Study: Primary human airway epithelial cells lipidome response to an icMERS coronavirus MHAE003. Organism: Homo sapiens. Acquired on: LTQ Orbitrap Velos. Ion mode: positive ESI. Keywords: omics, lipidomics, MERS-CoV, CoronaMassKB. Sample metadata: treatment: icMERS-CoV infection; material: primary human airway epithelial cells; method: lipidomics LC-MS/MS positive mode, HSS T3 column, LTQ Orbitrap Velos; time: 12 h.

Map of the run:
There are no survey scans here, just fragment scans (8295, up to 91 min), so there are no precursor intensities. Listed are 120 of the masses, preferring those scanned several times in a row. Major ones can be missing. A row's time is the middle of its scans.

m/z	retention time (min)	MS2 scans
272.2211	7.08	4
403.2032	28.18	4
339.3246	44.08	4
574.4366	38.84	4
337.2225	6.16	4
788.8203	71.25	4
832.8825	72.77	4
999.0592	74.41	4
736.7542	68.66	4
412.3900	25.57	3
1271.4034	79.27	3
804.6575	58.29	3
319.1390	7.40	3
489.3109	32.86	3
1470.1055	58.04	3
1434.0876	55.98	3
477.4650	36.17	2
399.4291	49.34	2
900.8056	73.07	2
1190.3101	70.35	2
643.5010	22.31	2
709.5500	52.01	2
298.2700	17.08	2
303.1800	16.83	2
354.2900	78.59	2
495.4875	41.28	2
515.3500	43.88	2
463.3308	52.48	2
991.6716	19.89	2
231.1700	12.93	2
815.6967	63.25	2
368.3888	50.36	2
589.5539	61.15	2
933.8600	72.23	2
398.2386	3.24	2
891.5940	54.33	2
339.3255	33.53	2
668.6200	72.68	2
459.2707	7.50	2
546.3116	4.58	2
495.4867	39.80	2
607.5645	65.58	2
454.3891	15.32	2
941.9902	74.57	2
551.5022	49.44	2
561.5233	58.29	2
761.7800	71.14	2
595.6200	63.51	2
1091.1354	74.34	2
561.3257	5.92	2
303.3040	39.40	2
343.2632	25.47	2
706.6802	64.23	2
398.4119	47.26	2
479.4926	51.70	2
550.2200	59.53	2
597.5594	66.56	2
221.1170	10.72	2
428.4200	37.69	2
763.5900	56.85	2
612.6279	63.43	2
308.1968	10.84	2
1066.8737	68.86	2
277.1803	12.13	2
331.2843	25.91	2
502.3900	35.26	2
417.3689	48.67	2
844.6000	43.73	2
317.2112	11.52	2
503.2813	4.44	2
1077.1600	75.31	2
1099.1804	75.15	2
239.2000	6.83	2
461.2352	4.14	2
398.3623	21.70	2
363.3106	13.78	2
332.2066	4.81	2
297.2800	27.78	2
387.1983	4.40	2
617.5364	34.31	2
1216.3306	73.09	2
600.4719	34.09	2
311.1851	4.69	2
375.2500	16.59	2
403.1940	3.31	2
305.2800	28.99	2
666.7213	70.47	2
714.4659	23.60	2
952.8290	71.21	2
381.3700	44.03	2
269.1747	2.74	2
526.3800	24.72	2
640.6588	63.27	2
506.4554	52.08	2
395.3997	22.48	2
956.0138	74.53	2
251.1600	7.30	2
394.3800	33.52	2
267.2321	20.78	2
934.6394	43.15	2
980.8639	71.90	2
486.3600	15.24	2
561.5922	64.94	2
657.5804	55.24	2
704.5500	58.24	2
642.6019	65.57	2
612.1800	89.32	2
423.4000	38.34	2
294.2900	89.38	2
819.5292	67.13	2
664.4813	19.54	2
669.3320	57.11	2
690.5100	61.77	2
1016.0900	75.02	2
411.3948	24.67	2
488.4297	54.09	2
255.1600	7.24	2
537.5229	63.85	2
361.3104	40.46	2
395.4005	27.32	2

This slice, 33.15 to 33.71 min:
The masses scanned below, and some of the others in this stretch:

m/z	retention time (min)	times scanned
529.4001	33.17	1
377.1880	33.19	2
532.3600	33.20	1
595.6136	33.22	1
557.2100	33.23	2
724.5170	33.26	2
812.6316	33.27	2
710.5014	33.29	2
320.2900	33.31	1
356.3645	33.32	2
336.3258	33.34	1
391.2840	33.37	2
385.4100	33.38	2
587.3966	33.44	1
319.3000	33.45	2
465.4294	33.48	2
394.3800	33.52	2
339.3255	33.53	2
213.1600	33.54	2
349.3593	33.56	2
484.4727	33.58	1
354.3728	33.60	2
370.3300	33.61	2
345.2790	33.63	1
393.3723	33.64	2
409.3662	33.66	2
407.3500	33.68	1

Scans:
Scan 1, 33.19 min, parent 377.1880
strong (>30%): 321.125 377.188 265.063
Ion formula probably C21H30O4P+. Estimated probability 0.65. Class: Organic phosphoric acids and derivatives.
Ranked candidates for C21H29O4P [M+H]+: 0.10 bis(4-tert-butylphenyl) methyl phosphate, COP(=O)(Oc1ccc(C(C)(C)C)cc1)Oc1ccc(C(C)(C)C)cc1; 0.04 bis(2-tert-butylphenyl) methyl phosphate, COP(=O)(Oc1ccccc1C(C)(C)C)Oc1ccccc1C(C)(C)C; 0.86 other
Peaks: 377.188 = C21H30O4P+ precursor; 321.125 = C17H22O4P+ (loss of C4H8); 265.063 = C13H14O4P+ (loss of C8H16)

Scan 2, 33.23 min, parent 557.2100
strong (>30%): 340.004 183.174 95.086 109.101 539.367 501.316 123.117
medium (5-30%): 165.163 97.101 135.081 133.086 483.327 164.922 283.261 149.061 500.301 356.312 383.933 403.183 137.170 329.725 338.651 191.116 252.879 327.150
Fragments with one fitting formula: 165.163 C12H21+, 135.081 C9H11O+, 123.117 C9H15+, 109.101 C8H13+, 97.101 C7H13+, 95.086 C7H11+.

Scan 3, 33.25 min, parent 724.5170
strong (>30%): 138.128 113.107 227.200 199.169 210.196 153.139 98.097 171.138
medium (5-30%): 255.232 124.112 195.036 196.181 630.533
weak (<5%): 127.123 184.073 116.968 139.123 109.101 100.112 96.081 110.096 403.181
Fragments with one fitting formula: 153.139 C9H17N2+, 138.128 C9H16N+, 124.112 C8H14N+, 113.107 C6H13N2+, 98.097 C6H12N+.

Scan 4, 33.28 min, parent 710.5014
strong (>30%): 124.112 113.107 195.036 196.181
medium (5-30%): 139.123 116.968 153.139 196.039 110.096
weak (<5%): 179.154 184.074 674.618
Fragments with one fitting formula: 153.139 C9H17N2+, 139.123 C8H15N2+, 124.112 C8H14N+, 113.107 C6H13N2+, 110.096 C7H12N+.

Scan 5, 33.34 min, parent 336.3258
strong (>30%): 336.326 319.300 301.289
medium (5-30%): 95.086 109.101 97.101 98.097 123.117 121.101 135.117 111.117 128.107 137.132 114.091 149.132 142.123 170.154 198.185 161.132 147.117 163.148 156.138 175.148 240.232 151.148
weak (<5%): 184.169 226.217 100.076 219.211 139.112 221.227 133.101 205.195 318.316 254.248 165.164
Tentatively the lipid FA 22:2 amide (C22H41NO, [M+H]+). Estimated probability 0.81.
Peaks: 336.326 = C22H42NO+ precursor; 319.300 = C22H39O+ (loss of NH3); 318.316 = C22H40N+ (loss of H2O); 301.289 = C22H37+ (loss of H2O + NH3); 254.248 = C16H32NO+ (loss of C6H10); 240.232 = C15H30NO+ (loss of C7H12); 226.217 = C14H28NO+ (loss of C8H14); 221.227 = C16H29+ (loss of C6H13NO); 219.211 = C16H27+ (loss of C6H15NO); 205.195 = C15H25+ (loss of C7H17NO); 198.185 = C12H24NO+ (loss of C10H18); 184.169 = C11H22NO+ (loss of C11H20); 175.148 = C13H19+; 170.154 = C10H20NO+ (loss of C12H22); 165.164 = C12H21+ (loss of C10H21NO); 163.148 = C12H19+ (loss of C10H23NO); 161.132 = C12H17+; 156.138 = C9H18NO+ (loss of C13H24); 151.148 = C11H19+ (loss of C11H23NO); 149.132 = C11H17+ (loss of C11H25NO); 147.117 = C11H15+; 142.123 = C8H16NO+ (loss of C14H26); 139.112 = C9H15O+ (loss of C13H27N); 137.132 = C10H17+ (loss of C12H25NO); 135.117 = C10H15+; 133.101 = C10H13+; 128.107 = C7H14NO+; 123.117 = C9H15+; 121.101 = C9H13+; 114.091 = C6H12NO+; 111.117 = C8H15+; 109.101 = C8H13+; 100.076 = C5H10NO+; 98.097 = C6H12N+; 97.101 = C7H13+; 95.086 = C7H11+

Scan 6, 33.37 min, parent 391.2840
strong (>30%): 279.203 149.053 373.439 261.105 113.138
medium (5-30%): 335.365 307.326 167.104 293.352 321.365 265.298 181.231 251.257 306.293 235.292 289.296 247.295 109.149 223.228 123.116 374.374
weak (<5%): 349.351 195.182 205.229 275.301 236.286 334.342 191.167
Ion formula probably C24H39O4+. A better scan would help confirm this. Some main peaks are unassigned, so the spectrum may be mixed.

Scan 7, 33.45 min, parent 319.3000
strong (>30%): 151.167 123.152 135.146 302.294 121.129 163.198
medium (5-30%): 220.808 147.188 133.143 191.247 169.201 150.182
The ion is C22H39O+. A better scan would help confirm this. Some main peaks are unassigned, so the spectrum may be mixed.

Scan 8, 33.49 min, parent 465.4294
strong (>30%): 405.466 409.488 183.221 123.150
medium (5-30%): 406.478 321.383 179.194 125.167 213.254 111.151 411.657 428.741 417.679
The ion is C30H57O3+. A better scan would help confirm this.

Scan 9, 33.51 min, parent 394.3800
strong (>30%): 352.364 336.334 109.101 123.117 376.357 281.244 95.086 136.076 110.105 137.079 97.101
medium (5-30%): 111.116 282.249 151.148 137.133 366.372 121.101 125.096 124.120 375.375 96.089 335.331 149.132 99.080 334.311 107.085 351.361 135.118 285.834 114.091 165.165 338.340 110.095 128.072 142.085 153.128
Fragments with one fitting formula: 165.165 C12H21+, 153.128 C10H17O+, 151.148 C11H19+, 149.132 C11H17+, 137.133 C10H17+, 136.076 C8H10NO+, 123.117 C9H15+, 121.101 C9H13+, 111.116 C8H15+, 109.101 C8H13+, 107.085 C8H11+, 97.101 C7H13+, 95.086 C7H11+.

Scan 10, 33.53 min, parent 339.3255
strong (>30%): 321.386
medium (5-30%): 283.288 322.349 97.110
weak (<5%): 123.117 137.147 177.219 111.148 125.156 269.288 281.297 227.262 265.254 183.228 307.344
Ion formula probably C22H43O2+. Some main peaks are unassigned, so the spectrum may be mixed.

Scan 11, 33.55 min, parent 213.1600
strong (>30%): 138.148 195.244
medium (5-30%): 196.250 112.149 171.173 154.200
The ion is C11H21N2O2+. A better scan would help confirm this.

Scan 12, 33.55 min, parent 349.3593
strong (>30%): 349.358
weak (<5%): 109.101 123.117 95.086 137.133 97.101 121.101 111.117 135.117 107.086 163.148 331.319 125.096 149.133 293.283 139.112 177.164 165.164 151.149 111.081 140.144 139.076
Ion formula probably C23H45N2+. Estimated probability 0.73.
Peaks: 349.358 = C23H45N2+ precursor; 177.164 = C13H21+ (loss of C10H24N2); 165.164 = C12H21+ (loss of C11H24N2); 163.148 = C12H19+ (loss of C11H26N2); 151.149 = C11H19+ (loss of C12H26N2); 149.133 = C11H17+; 140.144 = C9H18N+; 137.133 = C10H17+; 135.117 = C10H15+; 123.117 = C9H15+; 121.101 = C9H13+; 111.117 = C8H15+; 109.101 = C8H13+; 107.086 = C8H11+; 97.101 = C7H13+; 95.086 = C7H11+

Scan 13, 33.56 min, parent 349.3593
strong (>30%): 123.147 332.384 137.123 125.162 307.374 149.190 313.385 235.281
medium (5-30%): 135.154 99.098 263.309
Ion formula probably C23H45N2+. A better scan would help confirm this. Some main peaks are unassigned, so the spectrum may be mixed.

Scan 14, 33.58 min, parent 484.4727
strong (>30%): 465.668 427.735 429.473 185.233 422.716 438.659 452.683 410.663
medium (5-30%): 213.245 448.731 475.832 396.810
Ion formula probably C30H62NO3+. A better scan would help confirm this.

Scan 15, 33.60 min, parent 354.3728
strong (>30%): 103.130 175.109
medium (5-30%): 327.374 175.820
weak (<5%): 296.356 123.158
Ion formula probably C23H48NO+. A better scan would help confirm this. Some main peaks are unassigned, so the spectrum may be mixed.

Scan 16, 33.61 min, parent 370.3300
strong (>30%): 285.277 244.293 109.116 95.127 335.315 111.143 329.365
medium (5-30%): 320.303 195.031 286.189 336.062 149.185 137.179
Ion formula probably C22H44NO3+. A better scan would help confirm this. Some main peaks are unassigned, so the spectrum may be mixed.

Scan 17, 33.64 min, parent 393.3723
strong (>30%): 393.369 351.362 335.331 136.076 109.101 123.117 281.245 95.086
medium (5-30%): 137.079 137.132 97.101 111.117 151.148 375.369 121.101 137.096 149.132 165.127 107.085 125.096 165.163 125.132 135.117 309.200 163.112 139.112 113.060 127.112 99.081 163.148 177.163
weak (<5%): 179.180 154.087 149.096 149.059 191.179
Precursor loses C2H2O to 351.362. Fragments with one fitting formula: 165.163 C12H21+, 163.148 C12H19+, 151.148 C11H19+, 149.132 C11H17+, 137.132 C10H17+, 137.096 C9H13O+, 135.117 C10H15+, 125.132 C9H17+, 123.117 C9H15+, 121.101 C9H13+, 111.117 C8H15+, 109.101 C8H13+, 107.085 C8H11+, 97.101 C7H13+, 95.086 C7H11+.

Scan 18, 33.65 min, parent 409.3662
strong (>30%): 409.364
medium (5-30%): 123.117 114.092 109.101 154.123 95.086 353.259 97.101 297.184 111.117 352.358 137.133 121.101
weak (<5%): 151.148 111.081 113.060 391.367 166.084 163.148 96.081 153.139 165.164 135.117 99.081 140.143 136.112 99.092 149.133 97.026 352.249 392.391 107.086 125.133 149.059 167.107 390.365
Fragments with one fitting formula: 165.164 C12H21+, 163.148 C12H19+, 153.139 C9H17N2+, 151.148 C11H19+, 149.133 C11H17+, 140.143 C9H18N+, 137.133 C10H17+, 136.112 C9H14N+, 135.117 C10H15+, 125.133 C9H17+, 123.117 C9H15+, 121.101 C9H13+, 113.060 C6H9O2+, 111.117 C8H15+, 109.101 C8H13+, 107.086 C8H11+, 99.092 C5H11N2+, 97.101 C7H13+, 96.081 C6H10N+, 95.086 C7H11+.

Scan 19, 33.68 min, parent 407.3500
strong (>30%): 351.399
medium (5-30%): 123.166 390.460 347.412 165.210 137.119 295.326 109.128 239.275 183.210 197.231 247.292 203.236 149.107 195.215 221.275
Ion formula probably C24H48NaO3+. A better scan would help confirm this.

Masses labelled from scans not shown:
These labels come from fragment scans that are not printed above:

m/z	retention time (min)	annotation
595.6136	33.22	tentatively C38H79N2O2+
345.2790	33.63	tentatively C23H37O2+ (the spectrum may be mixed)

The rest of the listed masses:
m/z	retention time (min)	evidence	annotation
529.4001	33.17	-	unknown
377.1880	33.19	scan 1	tentatively C21H30O4P+
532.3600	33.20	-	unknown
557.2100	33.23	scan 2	unknown
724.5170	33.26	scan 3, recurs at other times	unknown (perhaps background, or a peak's tail)
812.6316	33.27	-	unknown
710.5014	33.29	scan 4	unknown
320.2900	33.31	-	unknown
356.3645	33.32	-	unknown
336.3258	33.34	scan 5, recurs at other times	tentatively FA 22:2 amide, C22H41NO [M+H]+, usually a lab contaminant (perhaps background, or a peak's tail)
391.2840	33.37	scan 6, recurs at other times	tentatively C24H39O4+ (the spectrum may be mixed) (perhaps background, or a peak's tail)
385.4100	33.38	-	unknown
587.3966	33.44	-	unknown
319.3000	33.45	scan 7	probably C22H39O+ (the spectrum may be mixed)
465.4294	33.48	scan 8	probably C30H57O3+
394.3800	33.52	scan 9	unknown
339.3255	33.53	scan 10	tentatively C22H43O2+ (the spectrum may be mixed)
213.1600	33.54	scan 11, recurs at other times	probably C11H21N2O2+ (perhaps background, or a peak's tail)
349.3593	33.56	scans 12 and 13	tentatively C23H45N2+
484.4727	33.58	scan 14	tentatively C30H62NO3+
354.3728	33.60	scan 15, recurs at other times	tentatively C23H48NO+ (the spectrum may be mixed) (perhaps background, or a peak's tail)
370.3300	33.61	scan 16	tentatively C22H44NO3+ (the spectrum may be mixed)
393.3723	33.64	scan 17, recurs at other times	unknown (perhaps background, or a peak's tail)
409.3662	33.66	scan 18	unknown
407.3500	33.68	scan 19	tentatively C24H48NaO3+